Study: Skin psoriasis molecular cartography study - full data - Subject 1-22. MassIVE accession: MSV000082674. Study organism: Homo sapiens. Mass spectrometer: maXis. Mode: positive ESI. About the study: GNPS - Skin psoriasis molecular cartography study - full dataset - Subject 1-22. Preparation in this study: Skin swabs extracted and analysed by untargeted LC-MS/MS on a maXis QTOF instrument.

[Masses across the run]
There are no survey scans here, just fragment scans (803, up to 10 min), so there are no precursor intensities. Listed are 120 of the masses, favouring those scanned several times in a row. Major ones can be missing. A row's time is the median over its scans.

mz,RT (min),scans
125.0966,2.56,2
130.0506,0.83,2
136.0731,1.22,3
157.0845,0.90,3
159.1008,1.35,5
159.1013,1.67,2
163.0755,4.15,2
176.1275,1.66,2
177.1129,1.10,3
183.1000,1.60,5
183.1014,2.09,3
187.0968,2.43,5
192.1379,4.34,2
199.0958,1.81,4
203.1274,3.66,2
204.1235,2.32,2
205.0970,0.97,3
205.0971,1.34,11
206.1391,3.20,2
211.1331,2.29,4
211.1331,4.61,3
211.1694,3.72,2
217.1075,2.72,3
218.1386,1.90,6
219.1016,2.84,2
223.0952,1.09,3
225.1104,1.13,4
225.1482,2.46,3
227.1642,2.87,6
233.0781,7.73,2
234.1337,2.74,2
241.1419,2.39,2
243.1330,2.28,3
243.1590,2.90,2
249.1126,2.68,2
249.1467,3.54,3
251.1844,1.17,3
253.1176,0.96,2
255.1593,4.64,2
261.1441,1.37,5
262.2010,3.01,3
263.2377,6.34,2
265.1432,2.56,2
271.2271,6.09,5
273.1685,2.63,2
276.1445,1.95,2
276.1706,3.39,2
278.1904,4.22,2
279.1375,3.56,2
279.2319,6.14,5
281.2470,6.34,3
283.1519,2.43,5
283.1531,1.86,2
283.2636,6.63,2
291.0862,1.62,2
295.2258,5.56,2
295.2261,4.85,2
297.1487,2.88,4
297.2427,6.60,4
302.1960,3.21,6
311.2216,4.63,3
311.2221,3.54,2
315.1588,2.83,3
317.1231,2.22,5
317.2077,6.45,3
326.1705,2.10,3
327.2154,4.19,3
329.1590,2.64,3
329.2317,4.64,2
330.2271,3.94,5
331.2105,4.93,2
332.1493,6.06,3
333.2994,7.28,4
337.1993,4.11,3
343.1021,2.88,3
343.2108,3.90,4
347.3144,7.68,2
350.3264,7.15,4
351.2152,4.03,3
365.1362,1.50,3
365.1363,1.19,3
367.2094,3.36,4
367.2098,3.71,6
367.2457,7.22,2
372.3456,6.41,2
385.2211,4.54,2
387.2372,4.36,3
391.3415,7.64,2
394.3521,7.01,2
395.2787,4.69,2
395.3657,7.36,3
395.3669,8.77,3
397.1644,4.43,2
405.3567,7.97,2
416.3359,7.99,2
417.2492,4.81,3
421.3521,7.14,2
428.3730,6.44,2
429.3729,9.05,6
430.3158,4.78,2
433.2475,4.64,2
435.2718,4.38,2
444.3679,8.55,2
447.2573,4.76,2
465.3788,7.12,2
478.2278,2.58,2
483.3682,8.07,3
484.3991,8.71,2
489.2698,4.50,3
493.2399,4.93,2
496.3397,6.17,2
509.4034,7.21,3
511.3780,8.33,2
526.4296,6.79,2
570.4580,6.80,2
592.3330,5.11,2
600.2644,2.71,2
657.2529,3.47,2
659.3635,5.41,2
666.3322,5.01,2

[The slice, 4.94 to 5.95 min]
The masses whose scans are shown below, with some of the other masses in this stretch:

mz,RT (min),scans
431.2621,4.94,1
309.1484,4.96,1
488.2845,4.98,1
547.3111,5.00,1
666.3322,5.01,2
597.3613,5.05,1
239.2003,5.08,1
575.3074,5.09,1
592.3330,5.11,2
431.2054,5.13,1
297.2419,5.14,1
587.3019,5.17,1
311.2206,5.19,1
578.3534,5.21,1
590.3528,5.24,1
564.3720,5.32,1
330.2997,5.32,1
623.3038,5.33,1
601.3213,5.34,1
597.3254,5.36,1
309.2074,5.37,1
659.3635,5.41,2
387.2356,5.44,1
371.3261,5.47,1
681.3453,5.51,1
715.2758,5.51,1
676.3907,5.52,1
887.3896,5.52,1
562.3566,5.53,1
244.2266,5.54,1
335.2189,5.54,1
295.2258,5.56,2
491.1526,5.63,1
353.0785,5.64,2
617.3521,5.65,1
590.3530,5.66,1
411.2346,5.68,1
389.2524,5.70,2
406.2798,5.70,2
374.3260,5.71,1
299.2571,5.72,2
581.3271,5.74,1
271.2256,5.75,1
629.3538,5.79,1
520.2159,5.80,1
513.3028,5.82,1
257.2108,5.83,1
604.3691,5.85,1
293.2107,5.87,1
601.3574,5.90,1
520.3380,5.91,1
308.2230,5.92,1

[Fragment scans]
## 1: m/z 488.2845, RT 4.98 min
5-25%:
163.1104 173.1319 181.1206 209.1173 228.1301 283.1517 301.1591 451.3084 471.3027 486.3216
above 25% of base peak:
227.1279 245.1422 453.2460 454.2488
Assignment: Ion formula probably C24H42NO9+. Confidence 0.65.
Fragment ions: 453.2460 C24H37O8+; 283.1517 C15H23O5+; 245.1422 C15H19NO2+•; 227.1279 C12H19O4+; 209.1173 C12H17O3+; 173.1319 C13H17+; 163.1104 C11H15O+

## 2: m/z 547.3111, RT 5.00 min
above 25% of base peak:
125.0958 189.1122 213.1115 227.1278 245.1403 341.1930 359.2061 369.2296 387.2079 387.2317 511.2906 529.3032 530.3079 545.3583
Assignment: Ion formula probably C27H47O11+. Confidence 0.59.
Fragment ions: 529.3032 C27H45O10+; 511.2906 C27H43O9+; 369.2296 C20H33O6+; 359.2061 C18H31O7+; 341.1930 C18H29O6+; 227.1278 C12H19O4+; 213.1115 C11H17O4+; 189.1122 C9H17O4+; 125.0958 C8H13O+

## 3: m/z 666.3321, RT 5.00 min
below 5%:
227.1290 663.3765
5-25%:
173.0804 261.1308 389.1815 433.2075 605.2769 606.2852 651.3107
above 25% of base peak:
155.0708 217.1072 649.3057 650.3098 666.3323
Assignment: Ion formula probably C30H52NO15+. Confidence 0.74. Likely class: Carboxylic acids and derivatives.
Structure candidates for C30H48O15 [M+NH4]+, most likely first: O=C1CCCCC(=O)OCCOCCOC(=O)CCCCC(=O)OCCOCCOC(=O)CCCCC(=O)OCCOCCO1 (in silico), p=0.20; not listed, p=0.80
Fragment ions: 666.3323 precursor; 649.3057 C30H49O15+; 605.2769 C28H45O14+; 433.2075 C20H33O10+; 389.1815 C18H29O9+; 227.1290 C12H19O4+; 217.1072 C10H17O5+; 173.0804 C8H13O4+; 155.0708 C8H11O3+

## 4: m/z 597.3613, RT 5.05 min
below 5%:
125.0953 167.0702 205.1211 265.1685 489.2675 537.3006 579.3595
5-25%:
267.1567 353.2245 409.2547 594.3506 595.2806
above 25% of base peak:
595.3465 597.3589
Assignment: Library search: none. Formula: undetermined.

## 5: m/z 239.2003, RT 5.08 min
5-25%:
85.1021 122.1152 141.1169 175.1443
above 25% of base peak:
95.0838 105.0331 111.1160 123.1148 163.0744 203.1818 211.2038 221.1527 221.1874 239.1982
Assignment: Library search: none. Formula: undetermined. Low-mass fragments fit 111.1160 C8H15+, 85.1021 C6H13+.

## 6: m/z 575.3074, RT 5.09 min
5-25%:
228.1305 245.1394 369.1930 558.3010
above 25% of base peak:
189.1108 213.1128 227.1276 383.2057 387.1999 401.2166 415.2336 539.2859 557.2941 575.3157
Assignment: Ion formula probably C28H47O12+.
Fragment ions: 558.3010 C28H46O11+•; 557.2941 C28H45O11+; 539.2859 C28H43O10+; 415.2336 C21H35O8+; 401.2166 C20H33O8+; 387.1999 C19H31O8+; 383.2057 C20H31O7+; 369.1930 C19H29O7+; 245.1394 C12H21O5+; 227.1276 C12H19O4+; 213.1128 C11H17O4+; 189.1108 C9H17O4+

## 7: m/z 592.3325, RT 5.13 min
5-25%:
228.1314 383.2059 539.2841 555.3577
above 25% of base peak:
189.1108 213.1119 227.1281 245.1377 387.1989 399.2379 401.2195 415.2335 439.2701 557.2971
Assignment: Ion formula probably C28H50NO12+.
Fragment ions: 557.2971 C28H45O11+; 539.2841 C28H43O10+; 439.2701 C24H39O7+; 415.2335 C21H35O8+; 401.2195 C20H33O8+; 399.2379 C21H35O7+; 387.1989 C19H31O8+; 383.2059 C20H31O7+; 245.1377 C12H21O5+; 227.1281 C12H19O4+; 213.1119 C11H17O4+; 189.1108 C9H17O4+

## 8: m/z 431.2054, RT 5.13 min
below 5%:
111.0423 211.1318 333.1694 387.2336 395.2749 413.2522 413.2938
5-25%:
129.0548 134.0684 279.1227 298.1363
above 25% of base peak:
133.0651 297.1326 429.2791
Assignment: Ion formula probably C24H31O7+. Confidence 0.67.
Fragment ions: 297.1326 C15H21O6+; 279.1227 C15H19O5+; 133.0651 C9H9O+; 129.0548 C6H9O3+

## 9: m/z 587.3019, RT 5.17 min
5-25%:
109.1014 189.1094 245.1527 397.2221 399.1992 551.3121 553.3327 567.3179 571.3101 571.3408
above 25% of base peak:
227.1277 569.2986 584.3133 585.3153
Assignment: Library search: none. Formula: undetermined. Low-mass fragments fit 109.1014 C8H13+.

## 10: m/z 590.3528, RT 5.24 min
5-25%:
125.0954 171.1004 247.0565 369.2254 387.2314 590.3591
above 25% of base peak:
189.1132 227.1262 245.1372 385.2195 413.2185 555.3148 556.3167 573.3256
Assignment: Ion formula probably C29H52NO11+.
Fragment ions: 590.3591 precursor; 573.3256 C29H49O11+; 555.3148 C29H47O10+; 413.2185 C21H33O8+; 385.2195 C20H33O7+; 369.2254 C20H33O6+; 245.1372 C12H21O5+; 227.1262 C12H19O4+; 189.1132 C9H17O4+; 171.1004 C9H15O3+; 125.0954 C8H13O+

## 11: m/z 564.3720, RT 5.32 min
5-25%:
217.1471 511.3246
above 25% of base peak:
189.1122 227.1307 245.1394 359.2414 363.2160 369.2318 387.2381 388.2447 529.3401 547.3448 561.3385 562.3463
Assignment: Composition C28H54NO10+; not identified further. This scan alone may not settle the call.

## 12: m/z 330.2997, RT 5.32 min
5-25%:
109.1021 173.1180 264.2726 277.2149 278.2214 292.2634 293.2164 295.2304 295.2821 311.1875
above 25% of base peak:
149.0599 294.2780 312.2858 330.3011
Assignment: Composition C19H40NO3+; not identified further.

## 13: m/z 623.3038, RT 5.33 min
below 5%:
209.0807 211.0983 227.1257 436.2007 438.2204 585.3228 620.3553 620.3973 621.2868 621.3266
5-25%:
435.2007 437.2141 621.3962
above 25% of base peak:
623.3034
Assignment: Ion formula probably C30H48NaO12+. This scan alone may not settle the call. Confidence 0.74.
Fragment ions: 623.3034 precursor; 227.1257 C10H20NaO4+; 209.0807 C11H13O4+

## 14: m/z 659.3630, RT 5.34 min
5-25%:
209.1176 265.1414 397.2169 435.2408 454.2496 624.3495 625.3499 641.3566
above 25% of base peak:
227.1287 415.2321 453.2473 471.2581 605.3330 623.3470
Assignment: Ion C33H55O13+, likely [M+H]+ of C33H54O13; structure open. Confidence 0.70.
Fragment ions: 641.3566 C33H53O12+; 623.3470 C33H51O11+; 605.3330 C33H49O10+; 471.2581 C24H39O9+; 453.2473 C24H37O8+; 435.2408 C24H35O7+; 415.2321 C21H35O8+; 265.1414 C15H21O4+; 227.1287 C12H19O4+; 209.1176 C12H17O3+

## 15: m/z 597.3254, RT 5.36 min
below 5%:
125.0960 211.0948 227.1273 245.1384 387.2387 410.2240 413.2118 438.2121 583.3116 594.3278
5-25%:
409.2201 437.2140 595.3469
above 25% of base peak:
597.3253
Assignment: Composition C29H50NaO11+; not identified further. Confidence 0.98. Likely class: Glycerolipids.
Fragment ions: 597.3253 precursor; 583.3116 C28H48NaO11+; 437.2140 C21H34NaO8+; 413.2118 C19H34NaO8+; 387.2387 C20H35O7+; 245.1384 C12H21O5+; 227.1273 C12H19O4+; 125.0960 C8H13O+

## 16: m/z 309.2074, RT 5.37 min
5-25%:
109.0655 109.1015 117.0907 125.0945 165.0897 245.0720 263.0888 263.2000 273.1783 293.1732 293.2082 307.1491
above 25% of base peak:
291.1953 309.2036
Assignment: Ion formula probably C18H29O4+. Confidence 0.59.
Fragment ions: 293.1732 C17H25O4+; 291.1953 C18H27O3+; 263.2000 C17H27O2+; 165.0897 C10H13O2+; 117.0907 C6H13O2+; 109.1015 C8H13+; 109.0655 C7H9O+

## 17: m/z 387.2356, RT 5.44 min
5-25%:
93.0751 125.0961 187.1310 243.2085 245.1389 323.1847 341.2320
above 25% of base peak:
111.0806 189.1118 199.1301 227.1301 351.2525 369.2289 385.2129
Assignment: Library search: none. Formula: undetermined. Neutral losses: CH2O2 to 341.2320.

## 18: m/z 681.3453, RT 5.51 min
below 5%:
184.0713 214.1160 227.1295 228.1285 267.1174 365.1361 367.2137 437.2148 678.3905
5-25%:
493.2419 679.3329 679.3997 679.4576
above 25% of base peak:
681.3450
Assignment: Ion formula probably C33H54NaO13+. This ion alone may not settle the call.

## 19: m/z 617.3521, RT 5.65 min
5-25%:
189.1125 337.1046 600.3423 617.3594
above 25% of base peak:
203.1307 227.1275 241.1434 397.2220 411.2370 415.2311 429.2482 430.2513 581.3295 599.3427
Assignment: Ion formula probably C31H53O12+.
Fragment ions: 617.3594 precursor; 599.3427 C31H51O11+; 581.3295 C31H49O10+; 429.2482 C22H37O8+; 415.2311 C21H35O8+; 411.2370 C22H35O7+; 397.2220 C21H33O7+; 337.1046 C20H17O5+; 241.1434 C13H21O4+; 227.1275 C12H19O4+; 189.1125 C9H17O4+

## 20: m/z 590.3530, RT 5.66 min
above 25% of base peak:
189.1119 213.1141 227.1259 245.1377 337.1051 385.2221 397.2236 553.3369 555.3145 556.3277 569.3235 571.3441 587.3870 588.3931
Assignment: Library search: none. Formula: undetermined. Neutral losses: H2O + NH3 to 555.3145.

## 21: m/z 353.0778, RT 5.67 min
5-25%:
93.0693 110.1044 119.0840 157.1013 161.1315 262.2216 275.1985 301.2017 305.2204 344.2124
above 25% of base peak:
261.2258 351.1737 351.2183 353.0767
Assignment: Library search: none. Formula: undetermined. Low-mass fragments fit 157.1013 C12H13+, 93.0693 C7H9+.

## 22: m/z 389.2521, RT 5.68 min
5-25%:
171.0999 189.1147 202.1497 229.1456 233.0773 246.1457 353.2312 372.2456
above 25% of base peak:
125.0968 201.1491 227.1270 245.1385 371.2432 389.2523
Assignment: Ion formula probably C20H37O7+.
Fragment ions: 371.2432 C20H35O6+; 353.2312 C20H33O5+; 245.1385 C12H21O5+; 227.1270 C12H19O4+; 201.1491 C11H21O3+; 125.0968 C8H13O+

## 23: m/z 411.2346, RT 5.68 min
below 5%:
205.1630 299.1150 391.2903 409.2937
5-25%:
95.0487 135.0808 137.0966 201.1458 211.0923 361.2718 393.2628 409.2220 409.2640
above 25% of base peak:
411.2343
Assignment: Composition C20H36NaO7+; not identified further. This ion alone may not settle the call.

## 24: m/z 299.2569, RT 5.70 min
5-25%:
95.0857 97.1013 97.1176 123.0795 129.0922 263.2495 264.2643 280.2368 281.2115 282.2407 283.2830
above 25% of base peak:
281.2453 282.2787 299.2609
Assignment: Ion formula probably C18H35O3+. Some main peaks are unassigned, so the spectrum may be mixed.

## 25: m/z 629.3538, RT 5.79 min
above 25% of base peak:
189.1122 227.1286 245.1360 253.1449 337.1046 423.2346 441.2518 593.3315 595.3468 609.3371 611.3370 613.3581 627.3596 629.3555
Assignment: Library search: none. Formula: undetermined. Neutral losses: 2 H2O to 593.3315.

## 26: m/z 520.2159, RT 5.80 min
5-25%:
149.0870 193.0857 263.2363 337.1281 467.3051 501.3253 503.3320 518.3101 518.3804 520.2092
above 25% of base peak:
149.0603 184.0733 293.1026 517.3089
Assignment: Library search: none. Tentative formulas, best first: C26H34NO10+ 0.30.

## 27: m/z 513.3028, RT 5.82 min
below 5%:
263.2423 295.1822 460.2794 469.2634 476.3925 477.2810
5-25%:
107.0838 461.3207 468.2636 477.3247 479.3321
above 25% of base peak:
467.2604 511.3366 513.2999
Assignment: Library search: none. Formula: undetermined. Neutral losses: HCl to 477.3247, C2H6O to 467.2604.

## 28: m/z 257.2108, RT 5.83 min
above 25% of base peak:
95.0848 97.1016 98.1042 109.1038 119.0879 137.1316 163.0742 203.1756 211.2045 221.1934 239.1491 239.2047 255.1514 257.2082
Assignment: Composition C15H29O3+; not identified further.

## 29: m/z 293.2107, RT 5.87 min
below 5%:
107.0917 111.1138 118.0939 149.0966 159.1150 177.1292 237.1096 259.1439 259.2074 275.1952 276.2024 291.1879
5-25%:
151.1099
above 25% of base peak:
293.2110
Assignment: Ion formula probably C18H29O3+.

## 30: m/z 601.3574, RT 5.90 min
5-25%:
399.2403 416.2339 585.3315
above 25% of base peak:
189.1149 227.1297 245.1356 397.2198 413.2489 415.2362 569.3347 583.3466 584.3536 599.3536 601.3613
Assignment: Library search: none. Formula: undetermined. Neutral losses: H2O to 583.3466, CH4O to 569.3347.

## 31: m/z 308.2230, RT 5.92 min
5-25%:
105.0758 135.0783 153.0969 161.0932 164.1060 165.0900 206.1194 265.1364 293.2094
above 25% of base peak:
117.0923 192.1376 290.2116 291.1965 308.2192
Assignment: Ion C18H30NO3+, likely [M+H]+ of C18H29NO3; structure open.

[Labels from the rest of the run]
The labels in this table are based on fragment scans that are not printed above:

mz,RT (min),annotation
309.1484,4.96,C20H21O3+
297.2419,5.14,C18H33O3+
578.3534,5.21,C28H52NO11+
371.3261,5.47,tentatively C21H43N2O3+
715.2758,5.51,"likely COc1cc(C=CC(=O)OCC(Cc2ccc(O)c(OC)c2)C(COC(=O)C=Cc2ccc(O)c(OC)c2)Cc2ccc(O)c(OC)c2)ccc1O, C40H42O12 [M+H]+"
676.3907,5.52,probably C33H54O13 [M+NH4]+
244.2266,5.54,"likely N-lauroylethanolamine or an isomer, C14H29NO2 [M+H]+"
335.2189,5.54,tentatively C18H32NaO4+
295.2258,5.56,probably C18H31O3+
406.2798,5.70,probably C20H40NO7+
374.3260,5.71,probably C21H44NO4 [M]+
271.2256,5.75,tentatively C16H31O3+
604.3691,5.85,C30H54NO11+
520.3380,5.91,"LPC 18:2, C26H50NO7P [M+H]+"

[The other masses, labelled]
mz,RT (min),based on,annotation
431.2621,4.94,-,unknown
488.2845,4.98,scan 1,tentatively C24H42NO9+
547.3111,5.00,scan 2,tentatively C27H47O11+
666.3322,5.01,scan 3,tentatively C30H52NO15+
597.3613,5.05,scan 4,unknown
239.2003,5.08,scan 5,unknown
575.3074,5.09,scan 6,tentatively C28H47O12+
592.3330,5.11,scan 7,tentatively C28H50NO12+
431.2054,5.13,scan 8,tentatively C24H31O7+
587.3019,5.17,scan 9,unknown
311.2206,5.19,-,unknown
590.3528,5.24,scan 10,tentatively C29H52NO11+
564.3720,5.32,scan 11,probably C28H54NO10+
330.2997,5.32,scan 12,probably C19H40NO3+
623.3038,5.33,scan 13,tentatively C30H48NaO12+
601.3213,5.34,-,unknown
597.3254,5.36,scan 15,C29H50NaO11+
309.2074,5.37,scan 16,tentatively C18H29O4+
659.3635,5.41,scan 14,probably C33H54O13 [M+H]+
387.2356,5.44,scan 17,unknown
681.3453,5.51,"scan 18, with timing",probably [M+Na]+ of the molecule that gives 676.3907 (C33H54O13)
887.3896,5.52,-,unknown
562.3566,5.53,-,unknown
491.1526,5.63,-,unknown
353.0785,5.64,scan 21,unknown
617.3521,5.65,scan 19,tentatively C31H53O12+
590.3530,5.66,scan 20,unknown
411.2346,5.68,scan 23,probably C20H36NaO7+
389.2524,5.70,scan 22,tentatively C20H37O7+
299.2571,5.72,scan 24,tentatively C18H35O3+ (the spectrum may be mixed)
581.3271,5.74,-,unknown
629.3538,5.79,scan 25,unknown
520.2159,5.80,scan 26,unknown
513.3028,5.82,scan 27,unknown
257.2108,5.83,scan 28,probably C15H29O3+
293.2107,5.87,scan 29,tentatively C18H29O3+
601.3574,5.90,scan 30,unknown
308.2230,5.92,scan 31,probably C18H29NO3 [M+H]+

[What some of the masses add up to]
- At 5.52 min, 2 masses probably come from one molecule, C33H54O13: 676.3907 [M+NH4]+ and 681.3453 [M+Na]+.